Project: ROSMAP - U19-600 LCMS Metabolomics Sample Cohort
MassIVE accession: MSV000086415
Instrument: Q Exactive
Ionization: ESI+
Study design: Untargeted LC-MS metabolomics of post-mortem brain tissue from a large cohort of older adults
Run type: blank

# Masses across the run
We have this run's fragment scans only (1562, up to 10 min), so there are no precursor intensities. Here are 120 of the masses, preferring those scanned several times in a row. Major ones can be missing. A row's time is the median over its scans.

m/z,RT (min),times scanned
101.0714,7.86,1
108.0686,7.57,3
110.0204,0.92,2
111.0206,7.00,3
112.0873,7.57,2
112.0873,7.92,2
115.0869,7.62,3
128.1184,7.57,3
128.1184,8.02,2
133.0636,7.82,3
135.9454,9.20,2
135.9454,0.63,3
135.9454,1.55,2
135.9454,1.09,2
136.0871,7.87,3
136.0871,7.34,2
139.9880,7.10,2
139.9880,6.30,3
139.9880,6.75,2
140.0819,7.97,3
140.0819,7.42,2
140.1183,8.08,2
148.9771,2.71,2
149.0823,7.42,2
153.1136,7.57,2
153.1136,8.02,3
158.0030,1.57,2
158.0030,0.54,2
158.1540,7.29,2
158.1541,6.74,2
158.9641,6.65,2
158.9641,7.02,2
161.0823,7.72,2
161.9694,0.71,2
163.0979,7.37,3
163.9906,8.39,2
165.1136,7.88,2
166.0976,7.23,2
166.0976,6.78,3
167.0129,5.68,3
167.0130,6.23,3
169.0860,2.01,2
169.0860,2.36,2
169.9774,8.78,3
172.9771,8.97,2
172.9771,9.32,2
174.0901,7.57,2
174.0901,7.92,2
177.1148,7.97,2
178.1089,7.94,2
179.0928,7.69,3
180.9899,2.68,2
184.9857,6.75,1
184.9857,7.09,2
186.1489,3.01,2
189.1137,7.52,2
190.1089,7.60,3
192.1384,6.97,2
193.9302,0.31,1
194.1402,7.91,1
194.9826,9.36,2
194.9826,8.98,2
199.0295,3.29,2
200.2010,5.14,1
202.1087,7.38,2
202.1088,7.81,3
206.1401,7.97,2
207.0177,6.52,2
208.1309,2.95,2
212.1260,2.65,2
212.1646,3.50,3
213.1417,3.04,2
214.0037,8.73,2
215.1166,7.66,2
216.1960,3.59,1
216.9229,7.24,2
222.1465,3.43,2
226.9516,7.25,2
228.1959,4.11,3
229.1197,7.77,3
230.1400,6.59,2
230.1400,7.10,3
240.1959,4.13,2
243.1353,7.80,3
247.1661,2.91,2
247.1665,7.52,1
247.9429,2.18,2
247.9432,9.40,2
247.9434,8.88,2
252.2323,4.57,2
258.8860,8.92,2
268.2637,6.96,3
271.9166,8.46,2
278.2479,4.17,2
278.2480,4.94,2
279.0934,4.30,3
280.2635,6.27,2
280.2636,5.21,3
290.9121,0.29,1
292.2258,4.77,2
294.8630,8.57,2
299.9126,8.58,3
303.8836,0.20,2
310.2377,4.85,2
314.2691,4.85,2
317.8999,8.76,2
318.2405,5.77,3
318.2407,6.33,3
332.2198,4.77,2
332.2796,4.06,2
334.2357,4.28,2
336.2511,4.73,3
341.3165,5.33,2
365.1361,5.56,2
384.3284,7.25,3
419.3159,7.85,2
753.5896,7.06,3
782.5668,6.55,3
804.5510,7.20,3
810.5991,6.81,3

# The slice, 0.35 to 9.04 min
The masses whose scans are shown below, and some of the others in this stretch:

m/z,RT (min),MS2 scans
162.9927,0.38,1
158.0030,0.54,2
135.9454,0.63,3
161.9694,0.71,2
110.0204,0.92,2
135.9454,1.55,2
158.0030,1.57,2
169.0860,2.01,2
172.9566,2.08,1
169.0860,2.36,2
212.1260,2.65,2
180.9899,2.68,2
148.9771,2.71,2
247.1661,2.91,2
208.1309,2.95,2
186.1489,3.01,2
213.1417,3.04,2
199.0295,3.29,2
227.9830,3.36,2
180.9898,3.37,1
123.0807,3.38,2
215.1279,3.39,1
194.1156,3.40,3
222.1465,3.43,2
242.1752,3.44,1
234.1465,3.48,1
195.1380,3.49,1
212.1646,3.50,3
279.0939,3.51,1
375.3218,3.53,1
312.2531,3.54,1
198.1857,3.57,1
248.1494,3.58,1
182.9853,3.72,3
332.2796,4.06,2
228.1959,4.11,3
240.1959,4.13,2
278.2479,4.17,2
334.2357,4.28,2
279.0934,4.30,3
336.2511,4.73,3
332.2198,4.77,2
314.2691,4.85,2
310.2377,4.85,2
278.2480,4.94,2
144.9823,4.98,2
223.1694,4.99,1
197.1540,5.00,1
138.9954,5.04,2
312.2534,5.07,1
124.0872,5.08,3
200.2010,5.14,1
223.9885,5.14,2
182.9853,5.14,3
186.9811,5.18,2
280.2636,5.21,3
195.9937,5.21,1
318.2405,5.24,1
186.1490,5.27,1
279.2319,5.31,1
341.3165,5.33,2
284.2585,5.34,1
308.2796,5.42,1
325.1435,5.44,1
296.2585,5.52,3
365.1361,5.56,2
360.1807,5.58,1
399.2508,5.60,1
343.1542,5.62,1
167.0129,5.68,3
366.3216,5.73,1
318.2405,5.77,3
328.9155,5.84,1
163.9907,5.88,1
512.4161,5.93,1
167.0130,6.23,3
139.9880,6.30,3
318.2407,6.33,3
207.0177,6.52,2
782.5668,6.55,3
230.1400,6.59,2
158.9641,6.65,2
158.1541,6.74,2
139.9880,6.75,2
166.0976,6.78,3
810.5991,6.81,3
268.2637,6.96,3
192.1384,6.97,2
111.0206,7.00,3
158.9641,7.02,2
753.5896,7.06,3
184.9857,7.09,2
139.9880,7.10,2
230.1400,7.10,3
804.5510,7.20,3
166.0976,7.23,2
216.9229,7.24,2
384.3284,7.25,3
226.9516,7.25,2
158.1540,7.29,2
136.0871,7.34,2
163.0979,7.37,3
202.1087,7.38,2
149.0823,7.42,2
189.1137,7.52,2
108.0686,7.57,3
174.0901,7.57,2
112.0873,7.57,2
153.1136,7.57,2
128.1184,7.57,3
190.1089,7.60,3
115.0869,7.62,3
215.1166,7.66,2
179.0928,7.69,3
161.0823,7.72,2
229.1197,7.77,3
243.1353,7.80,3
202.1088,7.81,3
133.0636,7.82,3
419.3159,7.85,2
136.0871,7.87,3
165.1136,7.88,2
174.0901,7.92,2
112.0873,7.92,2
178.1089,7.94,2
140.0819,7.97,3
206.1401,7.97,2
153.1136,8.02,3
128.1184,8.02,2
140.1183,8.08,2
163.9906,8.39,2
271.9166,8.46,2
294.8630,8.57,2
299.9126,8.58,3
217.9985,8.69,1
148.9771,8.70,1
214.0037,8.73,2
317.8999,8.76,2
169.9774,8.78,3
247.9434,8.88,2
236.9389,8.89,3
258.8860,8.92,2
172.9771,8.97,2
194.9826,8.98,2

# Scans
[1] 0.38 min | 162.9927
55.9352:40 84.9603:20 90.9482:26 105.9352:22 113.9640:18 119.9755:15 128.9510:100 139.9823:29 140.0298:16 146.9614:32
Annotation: Reads as inorganic or metal-containing ion. Confidence 0.65.

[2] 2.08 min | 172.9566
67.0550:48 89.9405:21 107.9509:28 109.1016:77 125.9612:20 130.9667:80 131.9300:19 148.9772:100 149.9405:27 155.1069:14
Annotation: Reads as inorganic or metal-containing ion. Confidence 0.80.

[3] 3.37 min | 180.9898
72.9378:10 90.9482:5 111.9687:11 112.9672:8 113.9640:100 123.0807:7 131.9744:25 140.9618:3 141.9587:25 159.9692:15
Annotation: Reads as inorganic or metal-containing ion. Confidence 0.80.

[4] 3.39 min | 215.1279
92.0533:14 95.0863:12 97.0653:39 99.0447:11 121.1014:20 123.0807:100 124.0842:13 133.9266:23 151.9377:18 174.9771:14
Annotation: C11H19O4+; most likely C11H18O4 as [M+H]+. No structure assigned. This scan alone may not settle the call. Confidence 0.89.

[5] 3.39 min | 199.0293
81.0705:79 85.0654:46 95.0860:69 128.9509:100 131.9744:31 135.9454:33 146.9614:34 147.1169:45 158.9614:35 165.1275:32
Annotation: Reads as inorganic or metal-containing ion. This scan alone may not settle the call. Confidence 0.78.

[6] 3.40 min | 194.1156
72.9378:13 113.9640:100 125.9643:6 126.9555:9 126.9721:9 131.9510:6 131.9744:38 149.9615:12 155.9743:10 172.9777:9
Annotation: Reads as inorganic or metal-containing ion. This scan alone may not settle the call. Confidence 0.78.

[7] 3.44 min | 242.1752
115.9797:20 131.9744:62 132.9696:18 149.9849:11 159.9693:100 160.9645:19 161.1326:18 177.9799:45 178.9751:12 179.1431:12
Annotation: Ion formula probably C13H24NO3+. Another ion of the same compound would help confirm this. Much of the strong signal is not assigned to this ion.

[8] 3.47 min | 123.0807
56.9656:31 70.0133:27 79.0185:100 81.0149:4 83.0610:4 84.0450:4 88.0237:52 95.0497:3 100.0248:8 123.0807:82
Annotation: C8H11O+; most likely C8H10O as [M+H]+. No structure assigned.

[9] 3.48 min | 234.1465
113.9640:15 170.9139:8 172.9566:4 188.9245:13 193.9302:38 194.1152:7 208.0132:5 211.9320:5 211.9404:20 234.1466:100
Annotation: The ion is C12H21NNaO2+. Another ion of the same compound would help confirm this.

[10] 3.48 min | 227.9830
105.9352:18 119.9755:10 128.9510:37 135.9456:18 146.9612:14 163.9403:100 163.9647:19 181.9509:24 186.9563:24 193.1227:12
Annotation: Reads as inorganic or metal-containing ion. Confidence 0.80.

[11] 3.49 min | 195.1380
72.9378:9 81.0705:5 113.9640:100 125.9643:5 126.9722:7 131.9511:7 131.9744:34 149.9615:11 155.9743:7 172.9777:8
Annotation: C12H19O2+; most likely C12H18O2 as [M+H]+. No structure assigned. Much of the strong signal is not assigned to this ion.

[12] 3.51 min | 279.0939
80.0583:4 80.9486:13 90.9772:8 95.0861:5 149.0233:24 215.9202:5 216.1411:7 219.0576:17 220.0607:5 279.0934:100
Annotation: The ion is C18H16OP+.

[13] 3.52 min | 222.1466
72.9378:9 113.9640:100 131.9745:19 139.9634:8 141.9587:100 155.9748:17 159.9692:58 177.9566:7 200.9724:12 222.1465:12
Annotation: Reads as inorganic or metal-containing ion. Confidence 0.80.

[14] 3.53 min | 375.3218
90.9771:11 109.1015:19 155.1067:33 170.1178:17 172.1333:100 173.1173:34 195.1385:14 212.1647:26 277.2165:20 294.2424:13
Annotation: Candidate ion formulas, none certain: C20H43N2O4+, score 0.51. If C20H43N2O4+: fragment formulas: 173.1173 C9H17O3+, 172.1333 C9H18NO2+, 155.1067 C9H15O2+, 109.1015 C8H13+. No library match.

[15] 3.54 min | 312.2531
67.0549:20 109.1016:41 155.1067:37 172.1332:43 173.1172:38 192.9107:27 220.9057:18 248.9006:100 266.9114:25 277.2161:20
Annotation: Mass differences fit H2O + NH3 to 277.2161. Ion formula probably C18H34NO3+. Confidence 0.87.

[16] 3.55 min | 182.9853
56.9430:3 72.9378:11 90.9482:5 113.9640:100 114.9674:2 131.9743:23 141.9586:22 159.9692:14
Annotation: Reads as inorganic or metal-containing ion. Confidence 0.80.

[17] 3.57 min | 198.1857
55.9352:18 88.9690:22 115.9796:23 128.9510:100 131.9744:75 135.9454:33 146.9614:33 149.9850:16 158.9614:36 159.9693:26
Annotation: Reads as inorganic or metal-containing ion. Confidence 0.80.

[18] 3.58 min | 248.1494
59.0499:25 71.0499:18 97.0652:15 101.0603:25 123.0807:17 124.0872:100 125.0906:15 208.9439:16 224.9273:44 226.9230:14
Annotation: Formula: undetermined. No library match.

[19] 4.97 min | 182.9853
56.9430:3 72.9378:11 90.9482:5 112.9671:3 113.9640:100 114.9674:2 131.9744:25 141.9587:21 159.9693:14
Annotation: Reads as inorganic or metal-containing ion. Confidence 0.80.

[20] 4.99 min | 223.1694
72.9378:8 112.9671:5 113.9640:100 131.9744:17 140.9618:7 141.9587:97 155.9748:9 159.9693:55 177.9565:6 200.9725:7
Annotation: C14H23O2+; most likely C14H22O2 as [M+H]+. No structure assigned. Much of the strong signal is not assigned to this ion.

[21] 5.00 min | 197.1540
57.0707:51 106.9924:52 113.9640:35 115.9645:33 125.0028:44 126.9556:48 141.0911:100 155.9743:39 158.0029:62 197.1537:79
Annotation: Mass differences fit C4H8 to 141.0911. Fragment formulas: 141.0911 C8H13O2+, 57.0707 C4H9+. Ion formula probably C12H21O2+. Much of the strong signal is not assigned to this ion.

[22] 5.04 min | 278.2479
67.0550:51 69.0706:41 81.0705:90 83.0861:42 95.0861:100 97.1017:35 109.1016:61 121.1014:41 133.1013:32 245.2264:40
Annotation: Ion formula probably C18H32NO+. Confidence 0.90.

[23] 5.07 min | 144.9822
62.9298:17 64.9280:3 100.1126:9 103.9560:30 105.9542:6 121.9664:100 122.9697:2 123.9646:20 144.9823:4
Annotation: Reads as inorganic or metal-containing ion. Confidence 0.80.

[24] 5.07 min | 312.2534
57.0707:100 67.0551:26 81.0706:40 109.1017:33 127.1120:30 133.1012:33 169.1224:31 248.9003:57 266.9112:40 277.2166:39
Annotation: Fragment formulas: 81.0706 C6H9+, 57.0707 C4H9+. The ion is C18H34NO3+. Confidence 0.99.

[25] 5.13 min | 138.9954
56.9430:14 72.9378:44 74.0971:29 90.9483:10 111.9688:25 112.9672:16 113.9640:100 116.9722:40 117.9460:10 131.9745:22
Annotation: Reads as inorganic or metal-containing ion. Confidence 0.80.

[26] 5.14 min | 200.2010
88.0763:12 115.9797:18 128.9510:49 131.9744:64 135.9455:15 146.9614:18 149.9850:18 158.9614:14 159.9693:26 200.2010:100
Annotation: The ion is C12H26NO+. This scan alone may not settle the call. Much of the strong signal is not assigned to this ion.

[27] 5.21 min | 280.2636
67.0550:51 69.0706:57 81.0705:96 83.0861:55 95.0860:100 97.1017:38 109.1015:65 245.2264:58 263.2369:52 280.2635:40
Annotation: Mass differences fit NH3 to 263.2369, H2O + NH3 to 245.2264. Tentatively the lipid FA 18:2 amide (C18H33NO, [M+H]+). Confidence 0.66.

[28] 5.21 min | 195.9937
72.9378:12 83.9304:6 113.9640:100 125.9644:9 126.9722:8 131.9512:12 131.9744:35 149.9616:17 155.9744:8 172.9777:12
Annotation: Reads as inorganic or metal-containing ion. Confidence 0.80.

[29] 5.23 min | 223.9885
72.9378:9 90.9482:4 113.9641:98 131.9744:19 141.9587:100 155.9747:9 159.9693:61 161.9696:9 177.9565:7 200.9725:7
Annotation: Reads as inorganic or metal-containing ion. Confidence 0.80.

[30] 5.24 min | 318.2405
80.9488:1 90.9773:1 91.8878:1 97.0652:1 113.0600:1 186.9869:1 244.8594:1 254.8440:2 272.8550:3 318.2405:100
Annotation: The ion is C18H33NNaO2+. Another ion of the same compound would help confirm this.

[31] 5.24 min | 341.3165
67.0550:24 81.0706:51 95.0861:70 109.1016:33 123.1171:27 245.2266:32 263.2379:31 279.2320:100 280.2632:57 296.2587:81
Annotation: Mass differences fit C2H7N to 296.2587. Ion formula probably C20H41N2O2+. Another ion of the same compound would help confirm this. Confidence 0.79.

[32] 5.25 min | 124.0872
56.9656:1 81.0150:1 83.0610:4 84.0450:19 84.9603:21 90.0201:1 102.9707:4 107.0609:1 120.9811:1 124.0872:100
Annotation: Ion formula probably C6H10N3+. This scan alone may not settle the call.

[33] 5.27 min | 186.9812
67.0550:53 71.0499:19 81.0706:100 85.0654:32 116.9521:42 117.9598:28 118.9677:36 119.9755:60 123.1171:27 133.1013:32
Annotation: Reads as inorganic or metal-containing ion. This scan alone may not settle the call. Confidence 0.78.

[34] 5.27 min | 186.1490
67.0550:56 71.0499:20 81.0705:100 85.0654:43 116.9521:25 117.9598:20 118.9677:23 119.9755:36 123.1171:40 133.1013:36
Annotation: C10H20NO2+; most likely C10H16O2 as [M+NH4]+. No structure assigned. Confidence 0.78.

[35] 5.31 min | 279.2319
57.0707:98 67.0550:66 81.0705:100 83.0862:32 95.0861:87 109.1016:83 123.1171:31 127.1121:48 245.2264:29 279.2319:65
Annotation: The ion is C18H31O2+. Confidence 1.00. Class: Fatty Acyls.

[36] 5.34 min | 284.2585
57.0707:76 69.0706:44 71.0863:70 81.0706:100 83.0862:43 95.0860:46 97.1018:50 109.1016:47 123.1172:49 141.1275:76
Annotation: The ion is C17H34NO2+. Confidence 0.99.

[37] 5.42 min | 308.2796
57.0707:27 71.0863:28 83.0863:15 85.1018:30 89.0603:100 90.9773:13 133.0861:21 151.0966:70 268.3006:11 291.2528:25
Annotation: Assigned product ions: 151.0966 C6H15O4+, 85.1018 C6H13+, 71.0863 C5H11+. C16H38NO4+; most likely C16H34O4 as [M+NH4]+. No structure assigned. Confidence 0.97. Class: Organooxygen compounds.
Chance of each structure for C16H34O4 [M+NH4]+: 2-[2-(2-decoxyethoxy)ethoxy]ethanol, CCCCCCCCCCOCCOCCOCCO 49% | 2-[2-[2-(8-methylnonoxy)ethoxy]ethoxy]ethanol, CC(C)CCCCCCCOCCOCCOCCO 14% | 2-[2-[2-(3-methylnonoxy)ethoxy]ethoxy]ethanol, CCCCCCC(C)CCOCCOCCOCCO 6% | 2-[2-[2-(7-methylnonoxy)ethoxy]ethoxy]ethanol, CCC(C)CCCCCCOCCOCCOCCO 4% | not listed 27%

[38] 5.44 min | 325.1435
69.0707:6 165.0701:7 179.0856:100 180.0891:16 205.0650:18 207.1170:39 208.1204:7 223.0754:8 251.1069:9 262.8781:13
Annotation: C20H21O4+; most likely C20H20O4 as [M+H]+. No structure assigned. Confidence 0.93.

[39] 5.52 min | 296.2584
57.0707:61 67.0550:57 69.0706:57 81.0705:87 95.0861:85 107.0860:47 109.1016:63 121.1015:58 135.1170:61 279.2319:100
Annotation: The ion is C18H34NO2+. Confidence 0.98.

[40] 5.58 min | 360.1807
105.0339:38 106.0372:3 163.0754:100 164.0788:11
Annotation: Assigned product ions: 163.0754 C10H11O2+, 105.0339 C7H5O+. [M+NH4]+ of C20H22O5; best candidate, uncertain: Di(propylene glycol) dibenzoate, CC(COCC(C)OC(=O)c1ccccc1)OC(=O)c1ccccc1. Confidence 0.63.
Chance of each structure for C20H22O5 [M+NH4]+: Di(propylene glycol) dibenzoate, CC(COCC(C)OC(=O)c1ccccc1)OC(=O)c1ccccc1 63% | 2-(2-benzoyloxypropoxy)propyl benzoate, CC(COC(=O)c1ccccc1)OCC(C)OC(=O)c1ccccc1 14% | 2-(1-benzoyloxypropan-2-yloxy)propyl benzoate, CC(COC(=O)c1ccccc1)OC(C)COC(=O)c1ccccc1 6% | 3-(3-benzoyloxypropoxy)propyl benzoate, O=C(OCCCOCCCOC(=O)c1ccccc1)c1ccccc1 4% | not listed 13%

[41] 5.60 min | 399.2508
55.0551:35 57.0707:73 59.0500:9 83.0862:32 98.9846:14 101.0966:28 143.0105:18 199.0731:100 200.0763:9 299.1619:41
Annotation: [M+H]+ of C18H39O7P: Tri(butoxyethyl)phosphate, CCCCOCCOP(=O)(OCCOCCCC)OCCOCCCC. Confidence 0.97.
Chance of each structure for C18H39O7P [M+H]+: Tri(butoxyethyl)phosphate, CCCCOCCOP(=O)(OCCOCCCC)OCCOCCCC 97% | not listed 3%

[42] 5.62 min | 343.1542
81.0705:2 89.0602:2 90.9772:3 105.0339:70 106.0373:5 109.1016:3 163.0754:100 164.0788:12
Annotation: Elutes with scan 40, and the two masses fit one molecule, C20H22O5, as [M+NH4]+ there and [M+H]+ here. The ion is then C20H23O5+.

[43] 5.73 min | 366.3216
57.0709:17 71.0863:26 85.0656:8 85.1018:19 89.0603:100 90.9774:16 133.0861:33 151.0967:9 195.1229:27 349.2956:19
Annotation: Fragments: 349.2956 C19H41O5+, 195.1229 C8H19O5+, 85.1018 C6H13+, 71.0863 C5H11+. C19H44NO5+; most likely C19H40O5 as [M+NH4]+. No structure assigned. Confidence 0.97.
Chance of each structure for C19H40O5 [M+NH4]+: 2-[2-[2-(2-undecoxyethoxy)ethoxy]ethoxy]ethanol, CCCCCCCCCCCOCCOCCOCCOCCO 50% | 2-[2-[2-[2-(9-methyldecoxy)ethoxy]ethoxy]ethoxy]ethanol, CC(C)CCCCCCCCOCCOCCOCCOCCO 4% | not listed 46%

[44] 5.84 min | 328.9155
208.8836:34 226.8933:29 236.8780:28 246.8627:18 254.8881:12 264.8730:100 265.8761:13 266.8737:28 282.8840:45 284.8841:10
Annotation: Reads as inorganic or metal-containing ion. Confidence 0.80.

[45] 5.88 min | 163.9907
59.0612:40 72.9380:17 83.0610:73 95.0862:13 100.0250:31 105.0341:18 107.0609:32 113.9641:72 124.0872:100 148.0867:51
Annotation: Formula: undetermined. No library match.

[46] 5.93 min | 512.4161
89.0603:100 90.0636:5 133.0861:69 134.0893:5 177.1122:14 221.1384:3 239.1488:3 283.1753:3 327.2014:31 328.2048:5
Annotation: Assigned ions: 133.0861 C6H13O3+, 89.0603 C4H9O2+. C26H58NO8+; most likely C26H54O8 as [M+NH4]+. No structure assigned. Confidence 0.96.

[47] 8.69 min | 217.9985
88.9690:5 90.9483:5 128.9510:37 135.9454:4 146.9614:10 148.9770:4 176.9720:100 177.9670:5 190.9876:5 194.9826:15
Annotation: Reads as inorganic or metal-containing ion. Confidence 0.80.

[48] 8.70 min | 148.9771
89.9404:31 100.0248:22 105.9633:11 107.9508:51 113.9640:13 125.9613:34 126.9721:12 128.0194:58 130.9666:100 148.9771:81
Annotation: Reads as inorganic or metal-containing ion. Confidence 0.80.

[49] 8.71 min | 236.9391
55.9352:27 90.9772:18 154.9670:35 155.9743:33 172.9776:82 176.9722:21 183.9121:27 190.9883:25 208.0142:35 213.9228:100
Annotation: Reads as inorganic or metal-containing ion. Confidence 0.80.

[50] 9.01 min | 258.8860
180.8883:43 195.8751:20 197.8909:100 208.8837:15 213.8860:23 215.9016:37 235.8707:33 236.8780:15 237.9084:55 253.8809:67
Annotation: Reads as inorganic or metal-containing ion. Confidence 0.80.

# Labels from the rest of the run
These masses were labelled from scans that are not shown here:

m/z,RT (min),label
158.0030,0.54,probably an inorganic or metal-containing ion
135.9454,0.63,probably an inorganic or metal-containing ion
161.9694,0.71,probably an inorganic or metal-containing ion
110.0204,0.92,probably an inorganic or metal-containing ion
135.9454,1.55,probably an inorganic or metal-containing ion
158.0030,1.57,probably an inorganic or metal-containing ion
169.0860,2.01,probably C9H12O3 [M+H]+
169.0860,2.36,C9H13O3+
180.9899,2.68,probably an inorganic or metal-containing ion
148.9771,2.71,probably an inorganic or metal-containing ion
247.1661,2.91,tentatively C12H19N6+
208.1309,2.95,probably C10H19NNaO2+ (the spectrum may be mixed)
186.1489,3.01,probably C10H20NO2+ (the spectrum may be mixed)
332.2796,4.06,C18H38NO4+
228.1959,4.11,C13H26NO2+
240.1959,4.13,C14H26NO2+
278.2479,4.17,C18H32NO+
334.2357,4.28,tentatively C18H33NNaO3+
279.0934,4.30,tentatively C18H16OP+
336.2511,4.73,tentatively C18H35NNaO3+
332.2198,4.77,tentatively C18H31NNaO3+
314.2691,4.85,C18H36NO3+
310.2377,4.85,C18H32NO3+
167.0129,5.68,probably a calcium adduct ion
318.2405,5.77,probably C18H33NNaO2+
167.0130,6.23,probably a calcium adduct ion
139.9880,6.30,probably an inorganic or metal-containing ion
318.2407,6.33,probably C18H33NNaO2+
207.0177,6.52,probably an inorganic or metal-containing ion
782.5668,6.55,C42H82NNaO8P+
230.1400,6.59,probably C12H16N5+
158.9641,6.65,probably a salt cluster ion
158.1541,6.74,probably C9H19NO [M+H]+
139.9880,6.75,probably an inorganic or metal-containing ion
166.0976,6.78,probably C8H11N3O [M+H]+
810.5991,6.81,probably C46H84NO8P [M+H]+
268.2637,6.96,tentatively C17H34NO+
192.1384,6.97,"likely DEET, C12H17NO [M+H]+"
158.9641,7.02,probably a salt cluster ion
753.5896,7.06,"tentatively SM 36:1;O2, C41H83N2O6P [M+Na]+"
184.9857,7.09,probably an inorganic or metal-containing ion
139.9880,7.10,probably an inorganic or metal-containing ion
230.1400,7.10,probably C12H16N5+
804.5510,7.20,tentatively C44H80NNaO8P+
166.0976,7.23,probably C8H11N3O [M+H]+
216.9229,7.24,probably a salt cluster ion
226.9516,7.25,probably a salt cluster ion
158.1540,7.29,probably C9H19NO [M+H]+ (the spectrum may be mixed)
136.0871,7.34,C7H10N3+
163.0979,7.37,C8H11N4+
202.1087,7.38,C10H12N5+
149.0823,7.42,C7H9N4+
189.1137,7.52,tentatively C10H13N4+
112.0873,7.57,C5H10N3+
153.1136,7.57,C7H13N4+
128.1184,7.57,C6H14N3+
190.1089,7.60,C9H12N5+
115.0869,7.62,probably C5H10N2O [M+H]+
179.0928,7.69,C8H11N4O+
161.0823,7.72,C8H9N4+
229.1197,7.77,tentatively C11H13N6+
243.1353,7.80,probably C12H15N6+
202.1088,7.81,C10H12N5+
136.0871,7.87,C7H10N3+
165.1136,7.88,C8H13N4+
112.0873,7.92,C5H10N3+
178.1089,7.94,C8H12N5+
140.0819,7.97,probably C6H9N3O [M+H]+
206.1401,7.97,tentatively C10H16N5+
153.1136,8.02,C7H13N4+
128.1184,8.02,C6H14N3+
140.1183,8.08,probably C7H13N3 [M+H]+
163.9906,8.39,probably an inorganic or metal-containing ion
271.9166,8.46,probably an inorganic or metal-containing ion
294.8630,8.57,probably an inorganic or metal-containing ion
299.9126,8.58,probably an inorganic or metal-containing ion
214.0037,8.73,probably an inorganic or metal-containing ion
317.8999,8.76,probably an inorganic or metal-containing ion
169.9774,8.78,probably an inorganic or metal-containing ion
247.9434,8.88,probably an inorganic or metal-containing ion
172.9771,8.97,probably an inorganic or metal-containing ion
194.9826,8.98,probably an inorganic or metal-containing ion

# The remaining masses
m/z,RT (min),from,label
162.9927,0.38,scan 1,probably an inorganic or metal-containing ion
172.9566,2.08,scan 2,probably an inorganic or metal-containing ion
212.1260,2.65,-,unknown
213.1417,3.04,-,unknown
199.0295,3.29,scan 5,probably an inorganic or metal-containing ion
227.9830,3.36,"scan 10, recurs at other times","probably an inorganic or metal-containing ion (perhaps background, or a peak's tail)"
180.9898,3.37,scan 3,probably an inorganic or metal-containing ion
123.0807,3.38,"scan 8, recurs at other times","probably C8H10O [M+H]+ (perhaps background, or a peak's tail)"
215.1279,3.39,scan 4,probably C11H18O4 [M+H]+
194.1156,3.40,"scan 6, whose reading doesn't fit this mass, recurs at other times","unknown (perhaps background, or a peak's tail)"
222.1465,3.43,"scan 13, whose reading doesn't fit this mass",unknown
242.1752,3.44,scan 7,tentatively C13H24NO3+ (the spectrum may be mixed)
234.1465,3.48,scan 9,probably C12H21NNaO2+
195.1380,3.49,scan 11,probably C12H18O2 [M+H]+ (the spectrum may be mixed)
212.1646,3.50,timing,probably [M+NH4]+ of the molecule that gives 195.1380 (C12H18O2)
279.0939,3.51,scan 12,probably C18H16OP+
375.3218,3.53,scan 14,unknown
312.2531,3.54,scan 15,tentatively C18H34NO3+
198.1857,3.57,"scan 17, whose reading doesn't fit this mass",unknown
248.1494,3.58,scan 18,unknown
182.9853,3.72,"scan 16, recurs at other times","probably an inorganic or metal-containing ion (perhaps background, or a peak's tail)"
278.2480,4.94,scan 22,tentatively C18H32NO+
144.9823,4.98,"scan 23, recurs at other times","probably an inorganic or metal-containing ion (perhaps background, or a peak's tail)"
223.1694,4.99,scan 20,probably C14H22O2 [M+H]+ (the spectrum may be mixed)
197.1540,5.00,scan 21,tentatively C12H21O2+ (the spectrum may be mixed)
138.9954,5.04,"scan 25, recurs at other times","probably an inorganic or metal-containing ion (perhaps background, or a peak's tail)"
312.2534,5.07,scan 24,C18H34NO3+
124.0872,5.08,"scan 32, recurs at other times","tentatively C6H10N3+ (perhaps background, or a peak's tail)"
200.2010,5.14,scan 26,probably C12H26NO+ (the spectrum may be mixed)
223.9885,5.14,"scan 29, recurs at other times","probably an inorganic or metal-containing ion (perhaps background, or a peak's tail)"
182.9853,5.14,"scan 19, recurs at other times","probably an inorganic or metal-containing ion (perhaps background, or a peak's tail)"
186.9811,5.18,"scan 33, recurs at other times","probably an inorganic or metal-containing ion (perhaps background, or a peak's tail)"
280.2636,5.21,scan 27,"tentatively FA 18:2 amide, C18H33NO [M+H]+"
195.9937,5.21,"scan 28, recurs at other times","probably an inorganic or metal-containing ion (perhaps background, or a peak's tail)"
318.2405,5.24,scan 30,probably C18H33NNaO2+
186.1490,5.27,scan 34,probably C10H16O2 [M+NH4]+
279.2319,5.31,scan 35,C18H31O2+
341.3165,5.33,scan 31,tentatively C20H41N2O2+
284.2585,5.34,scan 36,C17H34NO2+
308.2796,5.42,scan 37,probably C16H34O4 [M+NH4]+
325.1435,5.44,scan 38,probably C20H20O4 [M+H]+
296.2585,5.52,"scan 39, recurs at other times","C18H34NO2+ (perhaps background, or a peak's tail)"
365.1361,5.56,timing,"probably [M+Na]+ of the molecule that gives 360.1807 (tentatively Di(propylene glycol) dibenzoate), usually a lab contaminant"
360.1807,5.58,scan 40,"tentatively Di(propylene glycol) dibenzoate, C20H22O5 [M+NH4]+, usually a lab contaminant"
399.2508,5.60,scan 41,"Tri(butoxyethyl)phosphate, C18H39O7P [M+H]+, usually a lab contaminant"
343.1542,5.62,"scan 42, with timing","probably [M+H]+ of the molecule that gives 360.1807 (tentatively Di(propylene glycol) dibenzoate), usually a lab contaminant"
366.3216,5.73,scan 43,probably C19H40O5 [M+NH4]+
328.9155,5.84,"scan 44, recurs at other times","probably an inorganic or metal-containing ion (perhaps background, or a peak's tail)"
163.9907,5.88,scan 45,unknown
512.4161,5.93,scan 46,"probably C26H54O8 [M+NH4]+, in a PEG-type series, so probably a contaminant"
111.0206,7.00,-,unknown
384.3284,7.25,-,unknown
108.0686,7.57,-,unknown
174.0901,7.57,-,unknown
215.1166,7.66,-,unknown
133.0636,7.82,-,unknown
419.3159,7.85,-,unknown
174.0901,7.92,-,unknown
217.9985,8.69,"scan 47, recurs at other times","probably an inorganic or metal-containing ion (perhaps background, or a peak's tail)"
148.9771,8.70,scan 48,probably an inorganic or metal-containing ion
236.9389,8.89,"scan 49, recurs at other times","probably an inorganic or metal-containing ion (perhaps background, or a peak's tail)"
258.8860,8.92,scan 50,probably an inorganic or metal-containing ion

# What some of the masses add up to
- At 3.49 min, 2 masses probably come from one molecule, C12H18O2: 195.1380 [M+H]+ and 212.1646 [M+NH4]+.
- At 5.58 min, 3 masses probably come from one molecule, tentatively Di(propylene glycol) dibenzoate (C20H22O5), usually a lab contaminant: 360.1807 [M+NH4]+, 343.1542 [M+H]+ and 365.1361 [M+Na]+.